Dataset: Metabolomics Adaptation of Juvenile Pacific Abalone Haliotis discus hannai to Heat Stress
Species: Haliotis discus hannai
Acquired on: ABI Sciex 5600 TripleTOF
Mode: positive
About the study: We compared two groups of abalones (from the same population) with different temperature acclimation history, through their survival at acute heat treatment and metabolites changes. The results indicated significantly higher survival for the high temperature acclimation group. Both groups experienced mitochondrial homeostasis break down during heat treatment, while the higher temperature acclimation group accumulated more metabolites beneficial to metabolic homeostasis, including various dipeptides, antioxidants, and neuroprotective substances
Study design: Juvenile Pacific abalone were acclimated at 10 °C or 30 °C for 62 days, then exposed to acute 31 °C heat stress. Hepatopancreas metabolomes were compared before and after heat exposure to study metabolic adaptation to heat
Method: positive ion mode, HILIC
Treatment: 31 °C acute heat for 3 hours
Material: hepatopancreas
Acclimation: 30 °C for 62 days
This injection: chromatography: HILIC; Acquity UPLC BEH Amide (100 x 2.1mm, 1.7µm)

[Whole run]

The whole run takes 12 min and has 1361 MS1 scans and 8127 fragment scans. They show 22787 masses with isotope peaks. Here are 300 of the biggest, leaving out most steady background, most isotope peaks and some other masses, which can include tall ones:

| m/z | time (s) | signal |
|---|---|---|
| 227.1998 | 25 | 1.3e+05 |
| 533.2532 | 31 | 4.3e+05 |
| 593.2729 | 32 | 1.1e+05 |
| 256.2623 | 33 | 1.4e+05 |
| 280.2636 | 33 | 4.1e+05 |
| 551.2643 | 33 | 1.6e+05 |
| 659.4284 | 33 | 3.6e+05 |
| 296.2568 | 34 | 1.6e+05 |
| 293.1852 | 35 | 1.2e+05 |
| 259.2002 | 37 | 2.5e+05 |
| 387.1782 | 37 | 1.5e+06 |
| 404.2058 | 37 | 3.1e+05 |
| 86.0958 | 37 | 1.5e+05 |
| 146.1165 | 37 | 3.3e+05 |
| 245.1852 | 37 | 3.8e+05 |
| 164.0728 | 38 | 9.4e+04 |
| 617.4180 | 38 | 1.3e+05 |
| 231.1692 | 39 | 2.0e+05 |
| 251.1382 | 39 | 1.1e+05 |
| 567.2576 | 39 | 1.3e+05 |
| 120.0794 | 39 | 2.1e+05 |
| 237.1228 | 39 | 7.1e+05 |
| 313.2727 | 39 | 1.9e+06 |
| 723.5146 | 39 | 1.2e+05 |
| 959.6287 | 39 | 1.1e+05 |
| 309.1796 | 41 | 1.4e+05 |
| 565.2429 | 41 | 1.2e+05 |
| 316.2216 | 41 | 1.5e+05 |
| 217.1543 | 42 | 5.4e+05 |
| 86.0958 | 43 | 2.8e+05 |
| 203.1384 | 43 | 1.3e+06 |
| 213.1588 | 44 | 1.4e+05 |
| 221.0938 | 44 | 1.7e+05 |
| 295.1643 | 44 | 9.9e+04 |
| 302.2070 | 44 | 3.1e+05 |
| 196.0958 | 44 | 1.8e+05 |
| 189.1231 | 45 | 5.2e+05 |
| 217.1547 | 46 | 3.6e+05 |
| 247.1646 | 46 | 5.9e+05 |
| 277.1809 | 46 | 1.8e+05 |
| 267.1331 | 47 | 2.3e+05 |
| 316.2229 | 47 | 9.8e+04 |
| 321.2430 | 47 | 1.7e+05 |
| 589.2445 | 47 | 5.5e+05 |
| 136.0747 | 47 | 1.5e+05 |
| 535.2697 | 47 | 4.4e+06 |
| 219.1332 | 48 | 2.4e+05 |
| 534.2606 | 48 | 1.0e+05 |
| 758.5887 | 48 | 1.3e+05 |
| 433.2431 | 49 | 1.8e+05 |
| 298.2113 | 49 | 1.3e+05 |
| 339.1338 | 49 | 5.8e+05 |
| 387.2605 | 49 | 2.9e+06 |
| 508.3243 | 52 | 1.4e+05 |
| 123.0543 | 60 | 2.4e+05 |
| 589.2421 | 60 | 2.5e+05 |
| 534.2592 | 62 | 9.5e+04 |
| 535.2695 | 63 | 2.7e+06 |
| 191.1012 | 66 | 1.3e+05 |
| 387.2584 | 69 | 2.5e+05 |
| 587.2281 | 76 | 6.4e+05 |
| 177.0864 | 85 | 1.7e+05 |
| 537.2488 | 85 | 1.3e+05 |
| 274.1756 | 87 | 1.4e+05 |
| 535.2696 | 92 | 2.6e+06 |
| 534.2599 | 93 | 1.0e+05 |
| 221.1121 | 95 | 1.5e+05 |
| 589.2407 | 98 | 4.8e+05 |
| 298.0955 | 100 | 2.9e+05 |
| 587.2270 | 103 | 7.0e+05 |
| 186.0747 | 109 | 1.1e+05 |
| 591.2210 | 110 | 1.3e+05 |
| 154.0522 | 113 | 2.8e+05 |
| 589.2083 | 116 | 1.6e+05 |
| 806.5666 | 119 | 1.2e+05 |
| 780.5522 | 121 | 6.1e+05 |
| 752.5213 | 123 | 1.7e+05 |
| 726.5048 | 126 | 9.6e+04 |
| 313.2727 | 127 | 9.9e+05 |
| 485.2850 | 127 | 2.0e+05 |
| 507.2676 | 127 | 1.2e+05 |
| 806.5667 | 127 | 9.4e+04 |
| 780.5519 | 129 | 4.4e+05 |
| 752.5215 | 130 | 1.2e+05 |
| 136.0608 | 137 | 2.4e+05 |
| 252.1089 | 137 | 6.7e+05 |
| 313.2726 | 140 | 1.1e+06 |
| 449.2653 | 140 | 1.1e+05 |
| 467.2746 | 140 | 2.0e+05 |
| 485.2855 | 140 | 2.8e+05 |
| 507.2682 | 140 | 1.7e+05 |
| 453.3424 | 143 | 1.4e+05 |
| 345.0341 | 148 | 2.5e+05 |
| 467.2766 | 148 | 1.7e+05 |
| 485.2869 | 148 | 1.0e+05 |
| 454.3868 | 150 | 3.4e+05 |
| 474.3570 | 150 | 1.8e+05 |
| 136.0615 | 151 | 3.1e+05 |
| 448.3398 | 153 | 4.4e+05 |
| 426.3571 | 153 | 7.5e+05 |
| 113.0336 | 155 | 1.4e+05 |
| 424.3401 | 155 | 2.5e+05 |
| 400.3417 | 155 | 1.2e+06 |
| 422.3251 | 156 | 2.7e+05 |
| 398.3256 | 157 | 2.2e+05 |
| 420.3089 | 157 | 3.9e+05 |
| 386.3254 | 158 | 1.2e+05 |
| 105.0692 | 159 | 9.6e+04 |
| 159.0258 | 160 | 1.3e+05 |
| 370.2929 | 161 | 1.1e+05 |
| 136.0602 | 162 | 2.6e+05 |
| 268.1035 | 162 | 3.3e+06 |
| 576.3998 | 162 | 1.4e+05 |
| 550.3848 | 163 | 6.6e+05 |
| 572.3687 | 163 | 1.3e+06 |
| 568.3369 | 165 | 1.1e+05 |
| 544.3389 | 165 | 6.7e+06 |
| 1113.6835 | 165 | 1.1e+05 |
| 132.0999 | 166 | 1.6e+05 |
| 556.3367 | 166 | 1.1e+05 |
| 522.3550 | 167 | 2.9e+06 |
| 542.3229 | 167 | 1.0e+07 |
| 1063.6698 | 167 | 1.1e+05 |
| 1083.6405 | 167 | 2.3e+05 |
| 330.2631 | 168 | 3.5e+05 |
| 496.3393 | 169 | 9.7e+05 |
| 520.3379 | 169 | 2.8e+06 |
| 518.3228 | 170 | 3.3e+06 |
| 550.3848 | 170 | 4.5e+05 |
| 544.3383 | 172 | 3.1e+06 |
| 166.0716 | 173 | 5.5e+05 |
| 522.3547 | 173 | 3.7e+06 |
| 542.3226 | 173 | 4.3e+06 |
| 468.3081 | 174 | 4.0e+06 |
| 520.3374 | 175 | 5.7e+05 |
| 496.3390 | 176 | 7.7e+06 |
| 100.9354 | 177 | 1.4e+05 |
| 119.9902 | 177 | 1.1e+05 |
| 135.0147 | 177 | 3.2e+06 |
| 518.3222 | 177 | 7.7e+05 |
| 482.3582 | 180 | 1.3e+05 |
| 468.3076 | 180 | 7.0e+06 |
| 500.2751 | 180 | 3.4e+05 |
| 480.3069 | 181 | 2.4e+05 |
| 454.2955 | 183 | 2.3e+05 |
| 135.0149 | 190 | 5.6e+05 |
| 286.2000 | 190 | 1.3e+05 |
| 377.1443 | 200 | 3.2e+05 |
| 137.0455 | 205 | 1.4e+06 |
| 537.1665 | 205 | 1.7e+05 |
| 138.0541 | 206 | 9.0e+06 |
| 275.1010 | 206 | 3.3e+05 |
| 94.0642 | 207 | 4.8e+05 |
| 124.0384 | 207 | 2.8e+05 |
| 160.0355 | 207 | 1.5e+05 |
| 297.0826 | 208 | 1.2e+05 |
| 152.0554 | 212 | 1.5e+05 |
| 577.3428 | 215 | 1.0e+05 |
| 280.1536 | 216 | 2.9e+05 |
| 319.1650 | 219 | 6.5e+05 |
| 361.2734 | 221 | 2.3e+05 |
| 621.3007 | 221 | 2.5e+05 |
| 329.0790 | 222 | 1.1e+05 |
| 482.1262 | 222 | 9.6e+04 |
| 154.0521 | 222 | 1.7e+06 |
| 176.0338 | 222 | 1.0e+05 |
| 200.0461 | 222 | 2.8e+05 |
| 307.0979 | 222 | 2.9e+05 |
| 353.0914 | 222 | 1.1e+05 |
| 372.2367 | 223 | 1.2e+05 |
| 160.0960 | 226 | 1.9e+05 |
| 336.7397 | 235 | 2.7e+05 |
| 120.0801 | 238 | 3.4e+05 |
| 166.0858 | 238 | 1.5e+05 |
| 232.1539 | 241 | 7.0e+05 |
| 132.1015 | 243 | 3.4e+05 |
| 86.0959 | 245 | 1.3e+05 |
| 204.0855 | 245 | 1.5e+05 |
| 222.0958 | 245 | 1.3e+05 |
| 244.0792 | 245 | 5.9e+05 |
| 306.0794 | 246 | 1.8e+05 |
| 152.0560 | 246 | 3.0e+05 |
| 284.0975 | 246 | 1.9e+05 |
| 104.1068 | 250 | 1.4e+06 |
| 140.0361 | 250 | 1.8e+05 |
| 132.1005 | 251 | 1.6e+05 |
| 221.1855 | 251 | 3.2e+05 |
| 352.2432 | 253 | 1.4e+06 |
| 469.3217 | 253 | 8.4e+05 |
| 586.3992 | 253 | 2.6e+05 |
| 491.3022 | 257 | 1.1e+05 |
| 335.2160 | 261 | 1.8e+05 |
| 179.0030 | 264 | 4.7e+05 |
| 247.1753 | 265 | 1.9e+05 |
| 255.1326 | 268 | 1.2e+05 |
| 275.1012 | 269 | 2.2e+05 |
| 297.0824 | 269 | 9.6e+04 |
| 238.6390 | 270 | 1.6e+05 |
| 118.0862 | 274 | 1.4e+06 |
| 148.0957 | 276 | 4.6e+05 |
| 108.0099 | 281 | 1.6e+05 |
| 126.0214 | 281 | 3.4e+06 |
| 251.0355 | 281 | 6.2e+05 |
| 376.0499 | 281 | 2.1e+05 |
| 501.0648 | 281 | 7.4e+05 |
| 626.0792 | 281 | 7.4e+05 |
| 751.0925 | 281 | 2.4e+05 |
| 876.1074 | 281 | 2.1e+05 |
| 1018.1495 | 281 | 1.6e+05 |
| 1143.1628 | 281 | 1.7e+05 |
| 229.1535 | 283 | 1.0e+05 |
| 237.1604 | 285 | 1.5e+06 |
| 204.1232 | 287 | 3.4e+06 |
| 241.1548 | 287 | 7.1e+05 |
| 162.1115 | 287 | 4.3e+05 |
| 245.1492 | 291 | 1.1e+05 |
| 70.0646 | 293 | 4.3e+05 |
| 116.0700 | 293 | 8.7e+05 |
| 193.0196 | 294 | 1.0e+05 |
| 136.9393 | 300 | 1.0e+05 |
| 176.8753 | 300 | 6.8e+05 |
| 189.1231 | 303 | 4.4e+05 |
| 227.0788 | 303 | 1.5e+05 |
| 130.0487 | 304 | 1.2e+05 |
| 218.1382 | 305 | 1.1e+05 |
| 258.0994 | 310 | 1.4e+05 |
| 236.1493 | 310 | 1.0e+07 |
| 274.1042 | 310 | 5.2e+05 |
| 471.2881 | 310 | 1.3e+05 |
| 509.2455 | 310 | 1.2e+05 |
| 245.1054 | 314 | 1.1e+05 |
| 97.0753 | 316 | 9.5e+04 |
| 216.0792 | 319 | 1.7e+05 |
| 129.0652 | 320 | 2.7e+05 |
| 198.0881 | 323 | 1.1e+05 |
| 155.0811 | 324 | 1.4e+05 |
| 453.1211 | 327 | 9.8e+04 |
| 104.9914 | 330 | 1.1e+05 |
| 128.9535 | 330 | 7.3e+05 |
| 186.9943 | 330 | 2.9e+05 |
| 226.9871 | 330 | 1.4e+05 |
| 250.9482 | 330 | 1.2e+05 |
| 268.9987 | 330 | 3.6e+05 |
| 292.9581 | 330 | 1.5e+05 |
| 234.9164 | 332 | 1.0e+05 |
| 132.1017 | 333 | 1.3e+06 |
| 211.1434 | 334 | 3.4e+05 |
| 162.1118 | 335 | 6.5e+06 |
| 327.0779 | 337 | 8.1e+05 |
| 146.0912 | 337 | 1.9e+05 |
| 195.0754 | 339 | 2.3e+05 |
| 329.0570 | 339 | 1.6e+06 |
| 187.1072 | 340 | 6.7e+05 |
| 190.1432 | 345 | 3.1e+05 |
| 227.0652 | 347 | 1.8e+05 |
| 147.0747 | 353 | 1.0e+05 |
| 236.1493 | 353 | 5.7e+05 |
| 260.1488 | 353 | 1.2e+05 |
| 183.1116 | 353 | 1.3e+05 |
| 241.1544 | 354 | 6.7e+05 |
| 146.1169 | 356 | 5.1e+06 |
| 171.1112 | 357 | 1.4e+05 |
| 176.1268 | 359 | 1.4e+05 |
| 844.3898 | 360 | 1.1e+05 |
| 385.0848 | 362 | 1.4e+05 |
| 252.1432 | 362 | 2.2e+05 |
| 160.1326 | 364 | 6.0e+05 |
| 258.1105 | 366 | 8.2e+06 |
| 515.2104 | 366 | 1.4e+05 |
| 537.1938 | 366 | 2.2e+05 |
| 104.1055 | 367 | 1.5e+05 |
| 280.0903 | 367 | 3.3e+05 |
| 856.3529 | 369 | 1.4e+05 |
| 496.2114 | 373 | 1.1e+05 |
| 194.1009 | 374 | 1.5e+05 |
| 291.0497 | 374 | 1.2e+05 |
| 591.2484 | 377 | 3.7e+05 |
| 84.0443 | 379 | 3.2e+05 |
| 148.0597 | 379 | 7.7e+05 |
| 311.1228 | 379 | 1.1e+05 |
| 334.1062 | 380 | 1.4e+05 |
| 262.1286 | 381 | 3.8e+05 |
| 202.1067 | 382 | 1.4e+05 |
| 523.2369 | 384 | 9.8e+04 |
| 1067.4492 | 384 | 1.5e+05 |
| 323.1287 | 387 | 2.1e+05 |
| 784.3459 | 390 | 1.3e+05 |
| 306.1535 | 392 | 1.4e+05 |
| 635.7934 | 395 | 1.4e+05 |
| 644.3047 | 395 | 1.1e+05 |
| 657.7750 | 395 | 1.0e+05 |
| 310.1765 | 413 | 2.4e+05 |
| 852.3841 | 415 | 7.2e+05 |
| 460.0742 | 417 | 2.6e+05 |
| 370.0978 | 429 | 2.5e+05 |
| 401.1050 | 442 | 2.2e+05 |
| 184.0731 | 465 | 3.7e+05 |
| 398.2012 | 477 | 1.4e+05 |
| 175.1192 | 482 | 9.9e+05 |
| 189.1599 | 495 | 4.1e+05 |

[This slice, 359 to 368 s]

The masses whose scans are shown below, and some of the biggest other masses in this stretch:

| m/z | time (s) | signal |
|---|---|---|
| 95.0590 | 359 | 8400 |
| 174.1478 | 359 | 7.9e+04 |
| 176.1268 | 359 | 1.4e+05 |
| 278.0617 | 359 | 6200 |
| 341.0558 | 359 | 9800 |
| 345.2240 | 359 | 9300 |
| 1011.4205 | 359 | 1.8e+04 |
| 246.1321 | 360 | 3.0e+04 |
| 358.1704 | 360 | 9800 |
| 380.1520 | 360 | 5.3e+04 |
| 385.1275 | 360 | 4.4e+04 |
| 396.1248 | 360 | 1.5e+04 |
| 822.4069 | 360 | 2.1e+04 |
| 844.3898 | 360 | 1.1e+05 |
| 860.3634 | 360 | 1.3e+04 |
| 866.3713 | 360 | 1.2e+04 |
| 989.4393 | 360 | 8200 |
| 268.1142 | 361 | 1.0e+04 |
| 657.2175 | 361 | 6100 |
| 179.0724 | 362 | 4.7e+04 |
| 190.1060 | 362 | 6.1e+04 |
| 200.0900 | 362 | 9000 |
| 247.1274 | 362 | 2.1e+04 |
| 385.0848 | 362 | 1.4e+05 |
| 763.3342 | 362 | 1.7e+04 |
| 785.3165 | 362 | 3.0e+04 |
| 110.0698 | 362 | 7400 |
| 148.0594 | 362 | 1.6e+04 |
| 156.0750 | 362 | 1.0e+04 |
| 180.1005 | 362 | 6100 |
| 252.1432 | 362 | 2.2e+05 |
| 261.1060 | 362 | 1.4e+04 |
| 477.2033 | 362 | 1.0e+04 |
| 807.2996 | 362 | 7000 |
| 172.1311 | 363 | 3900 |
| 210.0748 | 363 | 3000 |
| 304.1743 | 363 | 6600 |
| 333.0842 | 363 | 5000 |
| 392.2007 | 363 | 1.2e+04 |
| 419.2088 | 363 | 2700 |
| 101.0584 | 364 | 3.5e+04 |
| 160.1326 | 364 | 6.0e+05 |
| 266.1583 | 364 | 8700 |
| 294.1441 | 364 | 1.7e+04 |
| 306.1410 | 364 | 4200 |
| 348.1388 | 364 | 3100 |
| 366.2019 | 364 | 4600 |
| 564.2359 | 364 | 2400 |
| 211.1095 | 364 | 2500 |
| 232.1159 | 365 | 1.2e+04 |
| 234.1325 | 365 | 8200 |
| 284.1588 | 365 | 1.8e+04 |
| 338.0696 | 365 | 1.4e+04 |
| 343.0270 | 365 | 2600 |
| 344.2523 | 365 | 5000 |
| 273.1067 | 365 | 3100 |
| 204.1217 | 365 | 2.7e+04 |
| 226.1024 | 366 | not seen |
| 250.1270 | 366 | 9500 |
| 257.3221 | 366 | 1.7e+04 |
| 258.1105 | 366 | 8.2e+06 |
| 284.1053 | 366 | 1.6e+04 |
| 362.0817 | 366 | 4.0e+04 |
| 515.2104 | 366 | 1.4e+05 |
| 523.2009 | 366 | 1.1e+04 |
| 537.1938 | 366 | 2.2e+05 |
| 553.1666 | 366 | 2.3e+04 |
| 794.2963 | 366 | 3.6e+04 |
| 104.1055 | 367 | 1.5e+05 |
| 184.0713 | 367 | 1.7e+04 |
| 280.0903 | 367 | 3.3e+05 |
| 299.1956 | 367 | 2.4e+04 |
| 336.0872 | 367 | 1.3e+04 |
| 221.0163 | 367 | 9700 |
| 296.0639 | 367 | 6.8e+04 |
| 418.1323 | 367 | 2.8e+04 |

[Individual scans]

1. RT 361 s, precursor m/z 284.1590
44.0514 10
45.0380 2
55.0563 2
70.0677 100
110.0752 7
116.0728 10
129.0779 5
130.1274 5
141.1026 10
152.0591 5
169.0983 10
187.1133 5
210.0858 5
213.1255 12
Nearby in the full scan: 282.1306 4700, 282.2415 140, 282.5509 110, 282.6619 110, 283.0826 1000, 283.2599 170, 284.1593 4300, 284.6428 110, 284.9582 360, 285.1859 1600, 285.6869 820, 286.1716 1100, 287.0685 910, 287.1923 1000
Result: Likely formula C13H21N3O4 ([M+H]+, ion C13H22N3O4+). Some main peaks are unassigned, so the spectrum may be mixed.

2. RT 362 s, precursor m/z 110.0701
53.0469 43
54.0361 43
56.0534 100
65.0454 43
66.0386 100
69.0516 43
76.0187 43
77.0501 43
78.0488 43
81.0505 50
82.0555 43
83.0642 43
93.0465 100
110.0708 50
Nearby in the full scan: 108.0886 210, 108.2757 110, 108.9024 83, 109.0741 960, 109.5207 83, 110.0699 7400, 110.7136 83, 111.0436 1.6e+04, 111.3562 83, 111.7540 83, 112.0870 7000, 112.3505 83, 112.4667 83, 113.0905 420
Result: Likely formula C5H7N3 ([M+H]+, ion C5H8N3+). Some main peaks are unassigned, so the spectrum may be mixed.

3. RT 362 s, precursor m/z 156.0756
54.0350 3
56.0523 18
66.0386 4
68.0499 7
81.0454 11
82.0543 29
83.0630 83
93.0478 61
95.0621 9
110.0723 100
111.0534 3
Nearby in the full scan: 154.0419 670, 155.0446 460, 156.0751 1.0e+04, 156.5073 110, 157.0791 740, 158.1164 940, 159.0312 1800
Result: histidine, C6H9N3O2, [M+H]+, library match (level 2). SMILES NC(Cc1c[nH]cn1)C(=O)O. Class: Organic acids and derivatives / Carboxylic acids and derivatives.
Peaks:
- 54.0350 C3H4N+
- 68.0499 C4H6N+
- 81.0454 C4H5N2+ (*Cc1c[nH]cn1)
- 95.0621 C5H7N2+
- 110.0723 C5H8N3+ histidine immonium

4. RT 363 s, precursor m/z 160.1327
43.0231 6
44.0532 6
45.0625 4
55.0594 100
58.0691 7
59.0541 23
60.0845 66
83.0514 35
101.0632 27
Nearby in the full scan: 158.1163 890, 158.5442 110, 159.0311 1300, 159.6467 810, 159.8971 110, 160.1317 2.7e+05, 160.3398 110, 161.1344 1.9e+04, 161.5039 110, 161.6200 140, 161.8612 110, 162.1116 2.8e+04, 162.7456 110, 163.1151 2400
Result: Ion formula probably C8H18NO2+. This spectrum alone may not be enough to confirm it. Some main peaks are unassigned, so the spectrum may be mixed.

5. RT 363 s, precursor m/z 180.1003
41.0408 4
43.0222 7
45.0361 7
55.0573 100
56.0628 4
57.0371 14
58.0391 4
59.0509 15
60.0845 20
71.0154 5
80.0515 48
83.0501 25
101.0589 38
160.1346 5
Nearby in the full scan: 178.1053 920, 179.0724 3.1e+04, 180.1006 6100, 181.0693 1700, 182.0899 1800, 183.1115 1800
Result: Fragments with one fitting formula: 59.0509 C3H7O+. No formula scored well. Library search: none.

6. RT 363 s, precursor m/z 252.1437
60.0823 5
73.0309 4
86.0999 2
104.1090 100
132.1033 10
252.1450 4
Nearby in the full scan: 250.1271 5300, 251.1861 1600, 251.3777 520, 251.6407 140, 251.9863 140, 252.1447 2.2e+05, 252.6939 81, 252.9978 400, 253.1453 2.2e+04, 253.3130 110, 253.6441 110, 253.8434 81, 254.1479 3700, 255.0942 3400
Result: Likely formula C10H22NO6 ([M]+, ion C10H22NO6+).
Peaks:
- 60.0823 C3H10N+
- 104.1090 C5H14NO+
- 132.1033 C6H14NO2+
- 252.1450 C10H22NO6+ precursor
Chance of each structure for C10H22NO6 [M]+:
- 20% C[N+](C)(C)CCOC(=O)C(O)C(O)C(O)CO (in silico)
- 80% not listed

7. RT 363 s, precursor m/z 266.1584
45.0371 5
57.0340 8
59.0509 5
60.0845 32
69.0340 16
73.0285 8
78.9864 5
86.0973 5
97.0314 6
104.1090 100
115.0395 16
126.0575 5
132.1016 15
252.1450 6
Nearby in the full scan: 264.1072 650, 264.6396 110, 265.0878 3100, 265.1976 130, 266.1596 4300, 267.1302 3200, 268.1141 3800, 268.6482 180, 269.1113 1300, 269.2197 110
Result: Ion formula probably C11H24NO6+. This spectrum alone may not be enough to confirm it.
Peaks:
- 57.0340 C3H5O+
- 59.0509 C3H7O+
- 69.0340 C4H5O+
- 73.0285 C3H5O2+
- 86.0973 C5H12N+
- 104.1090 C5H14NO+
- 115.0395 C5H7O3+
- 126.0575 C6H8NO2+
- 132.1016 C6H14NO2+
- 252.1450 C10H22NO6+
Chance of each structure for C11H24NO6 [M]+:
- 26% C[N+](C)(C)CCOC1OC(CO)C(O)C(O)C1O
- 3% C[N+](C)(C)CCOCC1OC(O)C(O)C(O)C1O
- 71% not listed

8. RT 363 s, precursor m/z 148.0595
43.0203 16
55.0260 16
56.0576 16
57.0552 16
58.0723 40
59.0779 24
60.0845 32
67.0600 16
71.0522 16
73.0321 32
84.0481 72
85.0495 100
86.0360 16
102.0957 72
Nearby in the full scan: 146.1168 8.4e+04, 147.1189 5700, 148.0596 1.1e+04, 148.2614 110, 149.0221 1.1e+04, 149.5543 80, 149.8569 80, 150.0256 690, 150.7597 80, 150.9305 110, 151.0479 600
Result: Ion formula probably C5H10NO4+. This spectrum alone may not be enough to confirm it. Some main peaks are unassigned, so the spectrum may be mixed.

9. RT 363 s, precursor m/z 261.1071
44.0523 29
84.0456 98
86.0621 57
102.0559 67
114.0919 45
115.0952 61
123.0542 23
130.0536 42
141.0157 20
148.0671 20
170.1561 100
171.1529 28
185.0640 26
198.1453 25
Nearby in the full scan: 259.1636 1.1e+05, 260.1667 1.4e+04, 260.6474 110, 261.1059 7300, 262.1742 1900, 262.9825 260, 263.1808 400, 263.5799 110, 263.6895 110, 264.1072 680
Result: Ion formula probably C10H17N2O6+. This spectrum alone may not be enough to confirm it.

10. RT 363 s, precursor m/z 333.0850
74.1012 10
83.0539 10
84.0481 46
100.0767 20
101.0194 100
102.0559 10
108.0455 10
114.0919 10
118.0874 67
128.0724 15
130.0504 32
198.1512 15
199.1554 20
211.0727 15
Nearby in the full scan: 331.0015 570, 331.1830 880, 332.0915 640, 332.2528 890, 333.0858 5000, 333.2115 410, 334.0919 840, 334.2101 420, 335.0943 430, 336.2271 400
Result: Fragments with one fitting formula: 118.0874 C5H12NO2+, 102.0559 C4H8NO2+. No formula scored well. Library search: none.

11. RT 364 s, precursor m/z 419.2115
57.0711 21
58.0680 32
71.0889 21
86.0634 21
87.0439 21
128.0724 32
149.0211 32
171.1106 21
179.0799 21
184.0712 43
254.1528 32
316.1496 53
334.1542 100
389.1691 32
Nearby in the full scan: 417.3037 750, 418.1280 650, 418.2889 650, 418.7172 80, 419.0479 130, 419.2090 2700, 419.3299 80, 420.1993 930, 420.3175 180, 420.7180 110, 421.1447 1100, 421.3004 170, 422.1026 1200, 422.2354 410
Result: Fragments with one fitting formula: 87.0439 C4H7O2+, 57.0711 C4H9+. No formula scored well. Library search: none.

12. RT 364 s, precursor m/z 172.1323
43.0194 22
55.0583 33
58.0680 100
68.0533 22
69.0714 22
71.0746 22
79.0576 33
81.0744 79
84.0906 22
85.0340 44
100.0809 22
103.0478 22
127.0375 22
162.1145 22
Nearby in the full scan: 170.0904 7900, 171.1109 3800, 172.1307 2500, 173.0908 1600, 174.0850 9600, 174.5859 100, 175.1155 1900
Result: No formula scored well. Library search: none.

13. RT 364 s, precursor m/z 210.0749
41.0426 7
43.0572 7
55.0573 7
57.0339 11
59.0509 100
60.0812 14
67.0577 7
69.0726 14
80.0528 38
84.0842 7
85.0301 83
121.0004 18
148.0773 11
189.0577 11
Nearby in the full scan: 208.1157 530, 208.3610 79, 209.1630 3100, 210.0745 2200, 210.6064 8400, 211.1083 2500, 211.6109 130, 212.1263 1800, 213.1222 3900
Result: Ion formula probably C10H12NO4+.
Peaks:
- 57.0339 C3H5O+
- 59.0509 C3H7O+
- 85.0301 C4H5O2+
- 148.0773 C9H10NO+

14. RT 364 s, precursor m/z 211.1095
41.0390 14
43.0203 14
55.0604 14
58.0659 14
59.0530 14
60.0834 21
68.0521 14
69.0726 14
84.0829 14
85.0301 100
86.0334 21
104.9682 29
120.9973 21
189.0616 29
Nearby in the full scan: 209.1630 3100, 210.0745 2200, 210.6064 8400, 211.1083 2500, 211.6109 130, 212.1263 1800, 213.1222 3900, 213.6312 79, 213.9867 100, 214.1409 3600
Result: Fragments with one fitting formula: 85.0301 C4H5O2+, 84.0829 C5H10N+, 58.0659 C3H8N+, 41.0390 C3H5+. No formula scored well. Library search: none.

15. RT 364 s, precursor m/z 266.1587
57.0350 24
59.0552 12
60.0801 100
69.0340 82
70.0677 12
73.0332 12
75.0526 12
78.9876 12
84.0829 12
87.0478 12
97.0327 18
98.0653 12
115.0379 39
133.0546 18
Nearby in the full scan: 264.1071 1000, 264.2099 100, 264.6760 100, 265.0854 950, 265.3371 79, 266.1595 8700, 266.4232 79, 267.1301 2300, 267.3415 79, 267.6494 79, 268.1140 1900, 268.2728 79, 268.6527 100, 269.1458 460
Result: Fragments with one fitting formula: 84.0829 C5H10N+, 60.0801 C3H10N+, 57.0350 C3H5O+. No formula scored well. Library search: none.

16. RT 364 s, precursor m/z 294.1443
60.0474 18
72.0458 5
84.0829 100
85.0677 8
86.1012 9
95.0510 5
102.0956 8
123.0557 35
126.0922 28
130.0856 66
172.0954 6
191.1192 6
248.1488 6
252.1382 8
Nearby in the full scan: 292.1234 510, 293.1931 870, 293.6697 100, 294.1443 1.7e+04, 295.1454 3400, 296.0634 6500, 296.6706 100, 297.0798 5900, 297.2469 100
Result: Likely formula C14H20N3O4 ([M]+, ion C14H20N3O4+). Likely class: Carboxylic acids and derivatives.
Peaks:
- 72.0458 C3H6NO+
- 84.0829 C5H10N+
- 95.0510 C6H7O+
- 123.0557 C6H7N2O+
- 126.0922 C7H12NO+
- 191.1192 C11H15N2O+
Chance of each structure for C14H20N3O4 [M]+:
- 16% CC(=O)NC(CCCC[n+]1cccc(C(N)=O)c1)C(=O)O (in silico)
- 84% not listed

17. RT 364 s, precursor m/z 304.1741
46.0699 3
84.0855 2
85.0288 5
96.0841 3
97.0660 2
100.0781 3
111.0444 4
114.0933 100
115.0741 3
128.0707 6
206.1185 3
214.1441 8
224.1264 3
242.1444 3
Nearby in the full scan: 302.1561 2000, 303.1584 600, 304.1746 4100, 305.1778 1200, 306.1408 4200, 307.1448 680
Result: Ion formula probably C14H26NO6+. This spectrum alone may not be enough to confirm it.
Peaks:
- 85.0288 C4H5O2+
- 111.0444 C6H7O2+
- 114.0933 C6H12NO+
- 128.0707 C6H10NO2+
- 214.1441 C11H20NO3+

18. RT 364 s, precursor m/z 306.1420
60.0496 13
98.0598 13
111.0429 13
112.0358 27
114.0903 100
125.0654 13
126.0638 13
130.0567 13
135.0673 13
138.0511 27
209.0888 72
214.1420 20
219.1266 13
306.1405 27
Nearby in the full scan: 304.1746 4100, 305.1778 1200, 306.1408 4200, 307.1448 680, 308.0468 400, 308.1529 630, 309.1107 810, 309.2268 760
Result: Elutes with scan 1, and the two masses fit one molecule, C13H21N3O4, as [M+H]+ there and [M+Na]+ here. That would make the ion C13H21N3NaO4+.

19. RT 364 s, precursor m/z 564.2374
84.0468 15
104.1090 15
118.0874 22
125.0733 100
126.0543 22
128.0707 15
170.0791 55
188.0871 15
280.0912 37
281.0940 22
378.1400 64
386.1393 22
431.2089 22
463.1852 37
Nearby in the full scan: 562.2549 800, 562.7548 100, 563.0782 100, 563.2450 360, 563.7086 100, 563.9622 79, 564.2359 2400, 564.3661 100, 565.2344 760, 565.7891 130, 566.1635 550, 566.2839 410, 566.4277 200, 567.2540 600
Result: Fragments with one fitting formula: 125.0733 C6H9N2O+, 118.0874 C5H12NO2+, 104.1090 C5H14NO+. No formula scored well. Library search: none.

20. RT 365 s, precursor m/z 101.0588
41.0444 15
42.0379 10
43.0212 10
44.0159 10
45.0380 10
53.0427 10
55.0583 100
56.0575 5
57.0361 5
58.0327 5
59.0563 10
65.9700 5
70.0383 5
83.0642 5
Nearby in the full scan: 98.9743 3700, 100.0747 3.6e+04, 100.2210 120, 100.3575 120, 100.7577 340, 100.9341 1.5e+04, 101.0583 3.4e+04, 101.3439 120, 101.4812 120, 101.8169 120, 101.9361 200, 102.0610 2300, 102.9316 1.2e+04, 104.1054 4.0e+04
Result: Ion formula probably C5H9O2+. Some main peaks are unassigned, so the spectrum may be mixed.

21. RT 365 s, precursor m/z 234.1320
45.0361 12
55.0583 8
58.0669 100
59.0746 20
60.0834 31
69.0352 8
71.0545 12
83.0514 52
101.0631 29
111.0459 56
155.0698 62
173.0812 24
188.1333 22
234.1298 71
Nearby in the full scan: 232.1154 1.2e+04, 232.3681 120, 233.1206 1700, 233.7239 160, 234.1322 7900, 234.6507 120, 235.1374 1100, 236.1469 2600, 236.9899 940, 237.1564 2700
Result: Fragments with one fitting formula: 58.0669 C3H8N+. No formula scored well. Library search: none.

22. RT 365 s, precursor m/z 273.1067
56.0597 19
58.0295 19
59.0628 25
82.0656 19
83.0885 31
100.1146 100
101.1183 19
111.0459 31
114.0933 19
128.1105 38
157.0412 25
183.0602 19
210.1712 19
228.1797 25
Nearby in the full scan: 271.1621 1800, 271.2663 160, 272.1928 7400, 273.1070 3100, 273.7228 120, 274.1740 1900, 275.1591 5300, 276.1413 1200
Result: Composition C11H17N2O6+; not identified further. This ion alone may not settle the call. Some main peaks are unassigned, so the spectrum may be mixed.

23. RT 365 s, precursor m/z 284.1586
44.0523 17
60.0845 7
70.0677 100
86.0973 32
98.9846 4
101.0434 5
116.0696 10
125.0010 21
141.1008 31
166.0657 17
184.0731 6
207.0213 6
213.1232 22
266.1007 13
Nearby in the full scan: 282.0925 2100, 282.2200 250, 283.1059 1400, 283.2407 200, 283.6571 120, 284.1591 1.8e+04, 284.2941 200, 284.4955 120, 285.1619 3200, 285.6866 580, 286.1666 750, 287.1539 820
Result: Ion formula probably C13H22N3O4+. This scan alone may not settle the call. Some main peaks are unassigned, so the spectrum may be mixed.

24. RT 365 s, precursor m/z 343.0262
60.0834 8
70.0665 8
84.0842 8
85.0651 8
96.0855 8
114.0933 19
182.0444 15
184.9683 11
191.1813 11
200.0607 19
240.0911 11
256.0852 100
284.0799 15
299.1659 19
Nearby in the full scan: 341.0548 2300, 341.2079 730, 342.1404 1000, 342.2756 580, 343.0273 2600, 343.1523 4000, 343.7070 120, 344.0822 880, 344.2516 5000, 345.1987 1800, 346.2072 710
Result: Fragments with one fitting formula: 114.0933 C6H12NO+, 70.0665 C4H8N+. No formula scored well. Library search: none. The spectrum may be mixed.

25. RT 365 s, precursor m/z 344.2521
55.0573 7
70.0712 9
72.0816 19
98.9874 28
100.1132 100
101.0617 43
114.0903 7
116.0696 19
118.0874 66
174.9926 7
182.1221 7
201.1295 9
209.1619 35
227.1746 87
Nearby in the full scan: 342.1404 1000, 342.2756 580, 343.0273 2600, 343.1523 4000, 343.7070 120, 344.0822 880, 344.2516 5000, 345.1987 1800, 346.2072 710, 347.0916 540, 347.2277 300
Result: Fragments with one fitting formula: 118.0874 C5H12NO2+, 101.0617 C5H9O2+, 100.1132 C6H14N+, 72.0816 C4H10N+. No formula scored well. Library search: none.

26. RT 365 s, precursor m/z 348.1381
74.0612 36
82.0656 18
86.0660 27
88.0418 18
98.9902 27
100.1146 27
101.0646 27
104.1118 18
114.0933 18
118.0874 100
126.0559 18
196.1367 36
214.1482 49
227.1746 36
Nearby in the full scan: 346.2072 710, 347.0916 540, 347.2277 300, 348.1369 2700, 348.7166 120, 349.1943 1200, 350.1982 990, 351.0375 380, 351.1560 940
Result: Fragments with one fitting formula: 118.0874 C5H12NO2+, 114.0933 C6H12NO+, 74.0612 C3H8NO+. No formula scored well. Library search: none.

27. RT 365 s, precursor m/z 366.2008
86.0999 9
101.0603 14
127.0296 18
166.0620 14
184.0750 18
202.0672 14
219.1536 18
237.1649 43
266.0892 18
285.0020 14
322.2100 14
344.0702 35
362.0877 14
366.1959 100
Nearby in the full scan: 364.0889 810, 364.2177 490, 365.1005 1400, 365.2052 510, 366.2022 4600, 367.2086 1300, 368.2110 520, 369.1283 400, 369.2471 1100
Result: No formula scored well. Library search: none.

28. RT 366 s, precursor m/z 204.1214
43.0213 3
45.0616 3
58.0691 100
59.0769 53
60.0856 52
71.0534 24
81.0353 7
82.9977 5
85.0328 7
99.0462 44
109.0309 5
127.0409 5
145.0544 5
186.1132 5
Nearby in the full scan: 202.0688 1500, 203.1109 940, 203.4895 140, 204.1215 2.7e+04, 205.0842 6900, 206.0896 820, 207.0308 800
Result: Ion formula probably C9H18NO4+. This spectrum alone may not be enough to confirm it. Some main peaks are unassigned, so the spectrum may be mixed.

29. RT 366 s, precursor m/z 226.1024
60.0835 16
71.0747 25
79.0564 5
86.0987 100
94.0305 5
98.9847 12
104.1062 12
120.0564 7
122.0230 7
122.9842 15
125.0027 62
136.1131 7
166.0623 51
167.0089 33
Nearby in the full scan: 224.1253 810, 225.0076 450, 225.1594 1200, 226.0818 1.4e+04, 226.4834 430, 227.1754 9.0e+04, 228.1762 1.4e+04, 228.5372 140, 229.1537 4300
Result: Fragments with one fitting formula: 86.0987 C5H12N+, 79.0564 C6H7+. No formula scored well. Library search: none.

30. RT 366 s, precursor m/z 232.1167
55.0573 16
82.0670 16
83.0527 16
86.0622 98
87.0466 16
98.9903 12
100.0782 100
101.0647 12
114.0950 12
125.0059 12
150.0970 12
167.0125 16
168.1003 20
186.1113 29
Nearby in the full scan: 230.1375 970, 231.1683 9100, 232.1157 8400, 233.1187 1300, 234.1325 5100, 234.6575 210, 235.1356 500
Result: Ion formula probably C10H18NO5+. Some main peaks are unassigned, so the spectrum may be mixed.

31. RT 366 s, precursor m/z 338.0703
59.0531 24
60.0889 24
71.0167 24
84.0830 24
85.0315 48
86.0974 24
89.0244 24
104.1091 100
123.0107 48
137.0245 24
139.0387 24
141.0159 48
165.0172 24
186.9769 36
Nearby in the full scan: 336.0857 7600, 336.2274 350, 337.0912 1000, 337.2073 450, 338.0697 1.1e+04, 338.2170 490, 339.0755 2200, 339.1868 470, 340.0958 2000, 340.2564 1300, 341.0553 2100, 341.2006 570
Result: Fragments with one fitting formula: 104.1091 C5H14NO+, 86.0974 C5H12N+, 84.0830 C5H10N+. No formula scored well. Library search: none.

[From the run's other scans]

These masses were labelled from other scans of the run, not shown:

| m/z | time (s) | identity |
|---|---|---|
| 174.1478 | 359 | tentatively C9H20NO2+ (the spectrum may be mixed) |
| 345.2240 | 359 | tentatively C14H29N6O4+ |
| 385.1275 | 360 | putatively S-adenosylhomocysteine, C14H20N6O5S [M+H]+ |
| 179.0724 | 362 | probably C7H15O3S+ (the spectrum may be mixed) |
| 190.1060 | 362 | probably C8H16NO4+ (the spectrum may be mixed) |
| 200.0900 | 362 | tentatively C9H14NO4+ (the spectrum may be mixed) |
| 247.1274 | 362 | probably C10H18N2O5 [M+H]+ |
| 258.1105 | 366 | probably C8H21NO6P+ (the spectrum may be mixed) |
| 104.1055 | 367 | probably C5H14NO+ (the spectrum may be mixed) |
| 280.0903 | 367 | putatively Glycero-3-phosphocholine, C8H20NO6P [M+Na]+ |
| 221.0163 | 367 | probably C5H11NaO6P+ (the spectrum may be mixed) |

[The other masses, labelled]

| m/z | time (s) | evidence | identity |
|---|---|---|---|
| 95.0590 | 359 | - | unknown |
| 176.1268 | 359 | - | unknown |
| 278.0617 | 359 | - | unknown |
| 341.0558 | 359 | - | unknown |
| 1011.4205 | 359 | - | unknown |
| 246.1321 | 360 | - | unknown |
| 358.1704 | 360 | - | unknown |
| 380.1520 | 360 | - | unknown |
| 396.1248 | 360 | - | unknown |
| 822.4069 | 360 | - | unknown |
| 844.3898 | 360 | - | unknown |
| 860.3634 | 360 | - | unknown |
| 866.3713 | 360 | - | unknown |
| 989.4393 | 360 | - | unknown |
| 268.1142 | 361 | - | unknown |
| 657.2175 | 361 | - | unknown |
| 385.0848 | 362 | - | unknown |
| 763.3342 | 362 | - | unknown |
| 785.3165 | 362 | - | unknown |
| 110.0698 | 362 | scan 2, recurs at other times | probably C5H7N3 [M+H]+ (the spectrum may be mixed) (perhaps background, or a peak's tail) |
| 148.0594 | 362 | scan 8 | tentatively C5H10NO4+ (the spectrum may be mixed) |
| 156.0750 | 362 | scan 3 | putatively histidine, C6H9N3O2 [M+H]+ |
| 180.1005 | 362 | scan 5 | unknown |
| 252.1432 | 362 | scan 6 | probably C10H22NO6 [M]+ |
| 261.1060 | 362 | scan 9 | tentatively C10H17N2O6+ |
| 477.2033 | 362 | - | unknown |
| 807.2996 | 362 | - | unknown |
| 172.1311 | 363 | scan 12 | unknown |
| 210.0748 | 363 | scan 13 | tentatively C10H12NO4+ |
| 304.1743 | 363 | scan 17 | tentatively C14H26NO6+ |
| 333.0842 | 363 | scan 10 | unknown |
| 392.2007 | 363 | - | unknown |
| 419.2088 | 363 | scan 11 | unknown |
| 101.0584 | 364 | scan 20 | tentatively C5H9O2+ (the spectrum may be mixed) |
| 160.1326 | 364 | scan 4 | tentatively C8H18NO2+ (the spectrum may be mixed) |
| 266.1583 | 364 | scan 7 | tentatively C11H24NO6+ |
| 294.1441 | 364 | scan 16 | probably C14H20N3O4 [M]+ |
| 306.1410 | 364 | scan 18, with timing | probably [M+Na]+ of the molecule that gives 284.1588 (C13H21N3O4) |
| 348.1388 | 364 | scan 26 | unknown |
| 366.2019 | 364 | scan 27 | unknown |
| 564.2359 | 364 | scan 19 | unknown |
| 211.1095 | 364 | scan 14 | unknown |
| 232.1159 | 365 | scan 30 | tentatively C10H18NO5+ (the spectrum may be mixed) |
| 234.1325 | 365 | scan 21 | unknown |
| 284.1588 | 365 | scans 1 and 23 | probably C13H21N3O4 [M+H]+ (the spectrum may be mixed) |
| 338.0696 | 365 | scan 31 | unknown |
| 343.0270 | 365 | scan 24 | unknown |
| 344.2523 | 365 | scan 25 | unknown |
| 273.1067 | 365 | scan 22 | probably C11H17N2O6+ (the spectrum may be mixed) |
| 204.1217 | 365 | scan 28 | tentatively C9H18NO4+ (the spectrum may be mixed) |
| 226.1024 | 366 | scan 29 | unknown |
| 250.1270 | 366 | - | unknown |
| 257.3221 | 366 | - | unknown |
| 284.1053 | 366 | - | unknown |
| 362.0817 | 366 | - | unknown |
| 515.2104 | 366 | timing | probably [2M+H]+ of the molecule that gives 280.0903 (putatively Glycero-3-phosphocholine) |
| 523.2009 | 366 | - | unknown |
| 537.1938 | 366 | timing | probably [2M+Na]+ of the molecule that gives 280.0903 (putatively Glycero-3-phosphocholine) |
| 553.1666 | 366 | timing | probably [2M+K]+ of the molecule that gives 280.0903 (putatively Glycero-3-phosphocholine) |
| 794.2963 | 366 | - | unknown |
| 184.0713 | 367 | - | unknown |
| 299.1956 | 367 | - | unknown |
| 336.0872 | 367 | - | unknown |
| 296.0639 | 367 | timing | probably [M+K]+ of the molecule that gives 280.0903 (putatively Glycero-3-phosphocholine) |
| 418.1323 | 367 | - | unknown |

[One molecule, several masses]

- At 365 s, 2 masses probably come from one molecule, C13H21N3O4: 284.1588 [M+H]+ and 306.1410 [M+Na]+.
- At 367 s, 5 masses probably come from one molecule, putatively Glycero-3-phosphocholine (C8H20NO6P): 280.0903 [M+Na]+, 296.0639 [M+K]+, 515.2104 [2M+H]+, 537.1938 [2M+Na]+ and 553.1666 [2M+K]+.